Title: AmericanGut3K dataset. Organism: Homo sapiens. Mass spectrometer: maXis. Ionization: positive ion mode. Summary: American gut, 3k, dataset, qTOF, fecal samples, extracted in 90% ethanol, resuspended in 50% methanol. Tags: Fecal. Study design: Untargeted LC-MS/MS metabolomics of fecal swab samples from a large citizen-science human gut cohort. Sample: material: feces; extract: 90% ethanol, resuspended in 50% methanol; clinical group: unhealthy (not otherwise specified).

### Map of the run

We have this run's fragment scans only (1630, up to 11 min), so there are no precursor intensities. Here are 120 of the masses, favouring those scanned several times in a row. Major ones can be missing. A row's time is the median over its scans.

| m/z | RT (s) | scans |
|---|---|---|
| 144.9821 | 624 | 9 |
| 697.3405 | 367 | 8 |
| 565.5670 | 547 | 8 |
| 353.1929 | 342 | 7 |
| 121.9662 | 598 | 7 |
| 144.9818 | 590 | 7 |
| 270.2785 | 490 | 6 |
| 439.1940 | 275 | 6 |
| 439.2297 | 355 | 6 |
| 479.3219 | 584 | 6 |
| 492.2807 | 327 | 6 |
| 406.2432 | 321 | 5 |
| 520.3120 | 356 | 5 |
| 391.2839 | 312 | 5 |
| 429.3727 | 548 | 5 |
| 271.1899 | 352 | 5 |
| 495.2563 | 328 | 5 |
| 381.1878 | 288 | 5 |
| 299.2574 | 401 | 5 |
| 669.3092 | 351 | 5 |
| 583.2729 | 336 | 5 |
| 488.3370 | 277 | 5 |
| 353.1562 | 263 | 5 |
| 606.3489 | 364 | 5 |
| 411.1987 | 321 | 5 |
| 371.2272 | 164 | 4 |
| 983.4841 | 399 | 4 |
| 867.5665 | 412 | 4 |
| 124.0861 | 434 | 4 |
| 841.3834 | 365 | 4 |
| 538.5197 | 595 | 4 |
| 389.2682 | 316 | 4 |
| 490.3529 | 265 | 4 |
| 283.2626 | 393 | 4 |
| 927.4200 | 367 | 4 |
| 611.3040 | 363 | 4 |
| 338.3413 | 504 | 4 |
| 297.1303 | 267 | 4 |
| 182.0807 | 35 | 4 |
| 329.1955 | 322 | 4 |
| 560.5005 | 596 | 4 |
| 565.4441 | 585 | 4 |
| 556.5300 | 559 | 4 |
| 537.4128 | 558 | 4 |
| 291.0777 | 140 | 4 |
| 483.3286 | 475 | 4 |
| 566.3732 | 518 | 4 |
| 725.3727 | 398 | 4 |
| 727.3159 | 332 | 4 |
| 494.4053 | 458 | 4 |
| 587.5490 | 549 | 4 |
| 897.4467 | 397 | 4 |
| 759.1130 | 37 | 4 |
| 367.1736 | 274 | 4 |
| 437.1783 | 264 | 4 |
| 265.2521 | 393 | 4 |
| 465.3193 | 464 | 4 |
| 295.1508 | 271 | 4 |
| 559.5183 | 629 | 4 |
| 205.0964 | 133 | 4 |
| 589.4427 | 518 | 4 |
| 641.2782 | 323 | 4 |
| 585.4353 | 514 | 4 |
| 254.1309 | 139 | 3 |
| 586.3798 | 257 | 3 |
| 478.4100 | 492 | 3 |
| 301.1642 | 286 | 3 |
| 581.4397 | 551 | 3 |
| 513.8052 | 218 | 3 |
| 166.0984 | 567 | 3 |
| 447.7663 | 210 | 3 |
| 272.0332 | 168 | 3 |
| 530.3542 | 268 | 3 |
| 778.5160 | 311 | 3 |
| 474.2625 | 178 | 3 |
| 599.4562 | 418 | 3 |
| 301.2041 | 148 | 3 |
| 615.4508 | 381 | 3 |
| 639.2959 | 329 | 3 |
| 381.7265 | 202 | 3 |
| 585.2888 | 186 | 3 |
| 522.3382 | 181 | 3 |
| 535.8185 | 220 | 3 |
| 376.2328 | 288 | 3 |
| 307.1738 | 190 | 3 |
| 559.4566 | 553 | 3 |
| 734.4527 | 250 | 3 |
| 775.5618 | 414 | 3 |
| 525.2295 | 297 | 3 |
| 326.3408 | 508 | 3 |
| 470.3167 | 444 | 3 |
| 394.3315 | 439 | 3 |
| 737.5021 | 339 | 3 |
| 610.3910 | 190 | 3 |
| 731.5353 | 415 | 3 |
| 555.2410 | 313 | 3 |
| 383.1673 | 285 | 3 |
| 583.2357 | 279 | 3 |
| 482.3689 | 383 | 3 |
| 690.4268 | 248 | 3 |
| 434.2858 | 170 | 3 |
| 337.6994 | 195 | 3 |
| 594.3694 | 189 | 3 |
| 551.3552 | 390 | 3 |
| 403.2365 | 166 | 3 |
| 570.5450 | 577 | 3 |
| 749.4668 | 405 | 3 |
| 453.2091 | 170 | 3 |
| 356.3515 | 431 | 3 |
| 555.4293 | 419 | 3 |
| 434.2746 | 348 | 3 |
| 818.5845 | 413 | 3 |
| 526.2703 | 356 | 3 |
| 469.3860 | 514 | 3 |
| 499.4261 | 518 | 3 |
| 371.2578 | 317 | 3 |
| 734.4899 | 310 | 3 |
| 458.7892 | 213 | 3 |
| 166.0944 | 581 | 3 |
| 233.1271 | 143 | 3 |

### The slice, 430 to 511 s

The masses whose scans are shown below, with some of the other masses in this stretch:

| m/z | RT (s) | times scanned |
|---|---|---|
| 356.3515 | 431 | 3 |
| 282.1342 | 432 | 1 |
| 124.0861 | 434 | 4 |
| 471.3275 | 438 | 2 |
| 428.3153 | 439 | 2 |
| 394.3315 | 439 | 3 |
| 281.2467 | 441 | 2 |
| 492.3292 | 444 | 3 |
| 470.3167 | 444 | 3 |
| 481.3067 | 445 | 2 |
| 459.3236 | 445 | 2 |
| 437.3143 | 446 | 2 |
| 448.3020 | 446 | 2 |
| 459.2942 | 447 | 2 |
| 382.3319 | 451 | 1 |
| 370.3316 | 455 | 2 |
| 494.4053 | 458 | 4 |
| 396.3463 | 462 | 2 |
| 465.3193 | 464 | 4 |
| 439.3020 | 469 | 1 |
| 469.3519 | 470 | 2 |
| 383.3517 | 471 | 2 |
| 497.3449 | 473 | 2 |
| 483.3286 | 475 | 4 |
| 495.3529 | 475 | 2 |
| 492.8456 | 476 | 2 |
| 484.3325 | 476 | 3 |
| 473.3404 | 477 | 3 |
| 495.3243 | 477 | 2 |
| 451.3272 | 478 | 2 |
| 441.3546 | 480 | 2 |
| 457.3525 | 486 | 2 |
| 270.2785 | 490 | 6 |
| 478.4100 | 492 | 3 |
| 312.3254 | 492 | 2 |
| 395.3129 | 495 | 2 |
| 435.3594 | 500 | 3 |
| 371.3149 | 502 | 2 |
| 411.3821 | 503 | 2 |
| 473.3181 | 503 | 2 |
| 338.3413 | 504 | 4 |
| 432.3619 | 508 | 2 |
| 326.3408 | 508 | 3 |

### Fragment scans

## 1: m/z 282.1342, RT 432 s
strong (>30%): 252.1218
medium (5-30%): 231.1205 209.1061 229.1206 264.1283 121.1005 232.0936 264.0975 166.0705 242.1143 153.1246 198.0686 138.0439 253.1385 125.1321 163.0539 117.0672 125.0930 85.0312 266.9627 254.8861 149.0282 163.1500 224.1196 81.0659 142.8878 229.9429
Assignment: Low-mass fragments fit 125.1321 C9H17+, 121.1005 C9H13+. Ranked ion formulas (unconfirmed): C14H20NO5+ 0.13.

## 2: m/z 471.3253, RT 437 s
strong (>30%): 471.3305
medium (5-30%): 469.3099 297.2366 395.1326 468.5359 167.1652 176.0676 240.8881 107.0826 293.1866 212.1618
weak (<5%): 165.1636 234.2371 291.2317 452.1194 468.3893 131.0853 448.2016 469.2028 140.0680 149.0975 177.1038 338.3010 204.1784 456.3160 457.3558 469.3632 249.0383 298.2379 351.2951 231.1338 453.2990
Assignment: Low-mass fragments fit 165.1636 C12H21+, 131.0853 C10H11+.

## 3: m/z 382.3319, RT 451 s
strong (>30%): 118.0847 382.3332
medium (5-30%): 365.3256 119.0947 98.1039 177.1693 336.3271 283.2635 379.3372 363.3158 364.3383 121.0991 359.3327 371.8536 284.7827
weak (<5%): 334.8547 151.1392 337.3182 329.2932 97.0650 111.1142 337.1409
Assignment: The ion is C23H44NO3+. A better scan would help confirm this. Much of the strong signal is not assigned to this ion.

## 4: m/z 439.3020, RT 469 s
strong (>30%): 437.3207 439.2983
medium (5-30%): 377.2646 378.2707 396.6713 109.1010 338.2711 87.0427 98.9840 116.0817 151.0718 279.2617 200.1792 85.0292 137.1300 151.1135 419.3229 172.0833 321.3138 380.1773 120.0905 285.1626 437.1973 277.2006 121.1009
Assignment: Low-mass fragments fit 121.1009 C9H13+, 109.1010 C8H13+, 85.0292 C4H5O2+.

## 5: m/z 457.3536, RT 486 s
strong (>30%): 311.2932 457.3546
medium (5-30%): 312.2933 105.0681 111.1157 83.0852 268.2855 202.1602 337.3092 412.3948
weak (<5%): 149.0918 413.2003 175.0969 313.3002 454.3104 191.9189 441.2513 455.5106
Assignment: Ion formula probably C26H49O6+. Confidence 0.54.
Structure candidates for C26H48O6 [M+H]+, most likely first:
  0.45 6-(2-octadecanoyloxyethoxy)-6-oxohexanoic acid, CCCCCCCCCCCCCCCCCC(=O)OCCOC(=O)CCCCC(=O)O
  0.55 not listed
Fragment ions:
  83.0852 C6H11+
  111.1157 C8H15+
  175.0969 C8H15O4+
  311.2932 C20H39O2+ loss of C6H10O4
  337.3092 C22H41O2+ loss of C4H8O4
  457.3546 C26H49O6+ precursor

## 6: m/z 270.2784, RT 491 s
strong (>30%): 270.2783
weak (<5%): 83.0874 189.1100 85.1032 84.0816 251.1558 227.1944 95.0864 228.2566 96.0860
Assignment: Ion formula probably C17H36NO+.

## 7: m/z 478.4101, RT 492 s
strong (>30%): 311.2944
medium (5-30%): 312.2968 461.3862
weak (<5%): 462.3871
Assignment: The ion is C26H56NO6+. Much of the strong signal is not assigned to this ion.

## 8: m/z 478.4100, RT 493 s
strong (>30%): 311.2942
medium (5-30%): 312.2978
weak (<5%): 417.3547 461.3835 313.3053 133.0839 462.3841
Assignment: The ion is C26H56NO6+. Much of the strong signal is not assigned to this ion.

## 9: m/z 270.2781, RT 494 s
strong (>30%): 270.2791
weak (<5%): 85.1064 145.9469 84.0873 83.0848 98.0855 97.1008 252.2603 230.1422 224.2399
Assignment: The ion is C17H36NO+. A better scan would help confirm this.

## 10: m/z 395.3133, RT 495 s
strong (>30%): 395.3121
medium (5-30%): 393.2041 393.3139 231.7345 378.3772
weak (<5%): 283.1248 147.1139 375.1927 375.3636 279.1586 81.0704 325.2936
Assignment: Ion formula probably C24H43O4+. A better scan would help confirm this.

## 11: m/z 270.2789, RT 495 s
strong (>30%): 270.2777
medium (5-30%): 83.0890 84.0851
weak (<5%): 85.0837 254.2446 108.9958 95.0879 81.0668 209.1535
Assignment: Ion formula probably C17H36NO+.

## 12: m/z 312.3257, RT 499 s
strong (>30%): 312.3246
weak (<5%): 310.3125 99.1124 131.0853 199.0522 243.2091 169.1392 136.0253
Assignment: Ion formula probably C20H42NO+.

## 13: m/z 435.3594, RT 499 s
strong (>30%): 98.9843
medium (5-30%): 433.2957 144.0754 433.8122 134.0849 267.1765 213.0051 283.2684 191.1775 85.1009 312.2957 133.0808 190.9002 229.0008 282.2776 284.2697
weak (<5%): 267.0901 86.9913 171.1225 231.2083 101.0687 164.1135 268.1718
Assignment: Tentatively Tris(2-ethylhexyl)phosphate, CCCCC(CC)COP(=O)(OCC(CC)CCCC)OCC(CC)CCCC or a related isomer (C24H51O4P, [M+H]+). Confidence 0.60.
Structure candidates for C24H51O4P [M+H]+, most likely first:
  0.39 Tris(2-ethylhexyl)phosphate, CCCCC(CC)COP(=O)(OCC(CC)CCCC)OCC(CC)CCCC
  0.08 didodecyl hydrogen phosphate, CCCCCCCCCCCCOP(=O)(O)OCCCCCCCCCCCC
  0.04 trioctyl phosphate, CCCCCCCCOP(=O)(OCCCCCCCC)OCCCCCCCC
  0.03 tetracosyl dihydrogen phosphate, CCCCCCCCCCCCCCCCCCCCCCCCOP(=O)(O)O
  0.46 not listed
Fragment ions:
  85.1009 C6H13+
  98.9843 H4O4P+

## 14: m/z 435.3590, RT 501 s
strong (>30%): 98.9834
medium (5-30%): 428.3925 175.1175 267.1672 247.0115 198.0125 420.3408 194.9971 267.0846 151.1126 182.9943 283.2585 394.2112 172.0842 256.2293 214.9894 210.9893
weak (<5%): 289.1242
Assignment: Tentatively Tris(2-ethylhexyl)phosphate, CCCCC(CC)COP(=O)(OCC(CC)CCCC)OCC(CC)CCCC or a related isomer (C24H51O4P, [M+H]+). Confidence 0.60.
Structure candidates for C24H51O4P [M+H]+, most likely first:
  0.39 Tris(2-ethylhexyl)phosphate, CCCCC(CC)COP(=O)(OCC(CC)CCCC)OCC(CC)CCCC
  0.08 didodecyl hydrogen phosphate, CCCCCCCCCCCCOP(=O)(O)OCCCCCCCCCCCC
  0.06 trioctyl phosphate, CCCCCCCCOP(=O)(OCCCCCCCC)OCCCCCCCC
  0.47 not listed
Fragment ions:
  98.9834 H4O4P+

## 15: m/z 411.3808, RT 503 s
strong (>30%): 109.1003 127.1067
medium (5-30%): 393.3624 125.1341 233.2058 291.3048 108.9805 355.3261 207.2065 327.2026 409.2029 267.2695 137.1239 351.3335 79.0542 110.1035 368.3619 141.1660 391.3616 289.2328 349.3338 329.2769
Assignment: Ion formula probably C26H51O3+. A better scan would help confirm this. Confidence 0.89.
Structure candidates for C26H50O3 [M+H]+, most likely first:
  0.11 4-(oxolan-2-yl)butan-2-yl octadecanoate, CCCCCCCCCCCCCCCCCC(=O)OC(C)CCC1CCCO1
  0.05 6-(oxiran-2-yl)hexyl octadecanoate, CCCCCCCCCCCCCCCCCC(=O)OCCCCCCC1CO1
  0.84 not listed
Fragment ions:
  79.0542 C6H7+
  109.1003 C8H13+
  291.3048 C21H39+ loss of C5H12O3

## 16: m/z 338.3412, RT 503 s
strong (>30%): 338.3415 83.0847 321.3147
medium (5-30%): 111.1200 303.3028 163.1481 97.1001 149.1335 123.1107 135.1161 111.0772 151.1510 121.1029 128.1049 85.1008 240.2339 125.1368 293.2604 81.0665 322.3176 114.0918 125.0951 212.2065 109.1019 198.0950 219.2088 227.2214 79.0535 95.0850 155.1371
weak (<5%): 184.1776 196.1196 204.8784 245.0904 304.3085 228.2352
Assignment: The ion is C22H44NO+.

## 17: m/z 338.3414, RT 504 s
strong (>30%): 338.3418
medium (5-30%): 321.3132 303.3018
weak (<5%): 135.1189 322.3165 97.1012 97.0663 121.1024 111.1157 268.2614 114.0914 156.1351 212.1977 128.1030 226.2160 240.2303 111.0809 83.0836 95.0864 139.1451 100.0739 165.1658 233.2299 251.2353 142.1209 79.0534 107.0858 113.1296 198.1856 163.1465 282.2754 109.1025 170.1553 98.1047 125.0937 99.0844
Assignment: The ion is C22H44NO+. A better scan would help confirm this.

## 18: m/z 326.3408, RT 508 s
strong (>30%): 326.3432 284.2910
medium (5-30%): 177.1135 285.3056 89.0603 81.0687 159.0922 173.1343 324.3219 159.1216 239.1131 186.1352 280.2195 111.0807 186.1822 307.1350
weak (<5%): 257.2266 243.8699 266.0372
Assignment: Ion formula probably C21H44NO+. A better scan would help confirm this.

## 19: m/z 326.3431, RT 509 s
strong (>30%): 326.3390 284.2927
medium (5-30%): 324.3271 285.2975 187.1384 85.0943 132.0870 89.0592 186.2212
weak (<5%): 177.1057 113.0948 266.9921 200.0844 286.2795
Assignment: Ion formula probably C21H44NO+. A better scan would help confirm this. Confidence 0.88.
Structure candidates for C21H43NO [M+H]+, most likely first:
  0.10 N-propan-2-yloctadecanamide, CCCCCCCCCCCCCCCCCC(=O)NC(C)C
  0.05 16-methyl-N-propan-2-ylheptadecanamide, CC(C)CCCCCCCCCCCCCCC(=O)NC(C)C
  0.85 not listed
Fragment ions:
  113.0948 C7H13O+
  186.2212 C12H28N+ loss of C9H16O
  284.2927 C18H38NO+ loss of C3H6
  326.3390 C21H44NO+ precursor

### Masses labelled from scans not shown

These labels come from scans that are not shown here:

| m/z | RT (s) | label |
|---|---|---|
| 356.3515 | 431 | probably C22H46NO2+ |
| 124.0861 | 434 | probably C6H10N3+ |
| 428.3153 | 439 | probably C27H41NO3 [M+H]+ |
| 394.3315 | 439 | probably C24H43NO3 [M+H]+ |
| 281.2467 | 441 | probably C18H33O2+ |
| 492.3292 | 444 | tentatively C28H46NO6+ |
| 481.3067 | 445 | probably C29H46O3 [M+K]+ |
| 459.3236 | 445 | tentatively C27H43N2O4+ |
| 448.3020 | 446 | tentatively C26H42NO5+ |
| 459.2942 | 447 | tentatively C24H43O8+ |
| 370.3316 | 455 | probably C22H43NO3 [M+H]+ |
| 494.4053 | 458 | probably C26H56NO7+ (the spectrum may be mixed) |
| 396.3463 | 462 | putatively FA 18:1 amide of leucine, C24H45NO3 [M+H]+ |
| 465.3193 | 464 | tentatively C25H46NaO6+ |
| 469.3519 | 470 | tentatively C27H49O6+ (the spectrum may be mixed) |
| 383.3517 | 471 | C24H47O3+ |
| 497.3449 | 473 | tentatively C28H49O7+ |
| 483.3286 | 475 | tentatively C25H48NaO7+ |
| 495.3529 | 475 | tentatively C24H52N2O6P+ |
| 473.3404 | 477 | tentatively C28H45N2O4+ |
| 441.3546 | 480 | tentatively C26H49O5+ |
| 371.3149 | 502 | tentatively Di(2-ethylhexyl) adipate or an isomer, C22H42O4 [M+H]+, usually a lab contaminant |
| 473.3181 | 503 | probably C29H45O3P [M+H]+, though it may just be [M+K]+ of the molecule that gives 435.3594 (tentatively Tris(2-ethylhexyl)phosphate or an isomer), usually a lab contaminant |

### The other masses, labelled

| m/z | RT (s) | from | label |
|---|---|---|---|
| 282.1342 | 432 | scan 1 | unassigned |
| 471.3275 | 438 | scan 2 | unassigned |
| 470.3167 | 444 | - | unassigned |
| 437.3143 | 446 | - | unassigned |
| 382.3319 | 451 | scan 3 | probably C23H44NO3+ (the spectrum may be mixed) |
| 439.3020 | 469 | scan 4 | unassigned |
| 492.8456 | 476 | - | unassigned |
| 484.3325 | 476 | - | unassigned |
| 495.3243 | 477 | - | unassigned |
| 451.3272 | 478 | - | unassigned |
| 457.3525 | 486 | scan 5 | tentatively C26H49O6+ |
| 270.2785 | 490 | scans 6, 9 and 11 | tentatively C17H36NO+ |
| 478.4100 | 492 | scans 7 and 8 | probably C26H56NO6+ (the spectrum may be mixed) |
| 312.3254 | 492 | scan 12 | tentatively C20H42NO+ |
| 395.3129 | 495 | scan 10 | tentatively C24H43O4+ |
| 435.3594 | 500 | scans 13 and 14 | tentatively Tris(2-ethylhexyl)phosphate or an isomer, C24H51O4P [M+H]+, usually a lab contaminant |
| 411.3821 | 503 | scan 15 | tentatively C26H51O3+ |
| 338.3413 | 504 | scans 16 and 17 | probably C22H44NO+ |
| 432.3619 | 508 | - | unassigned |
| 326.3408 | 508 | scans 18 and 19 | tentatively C21H44NO+ |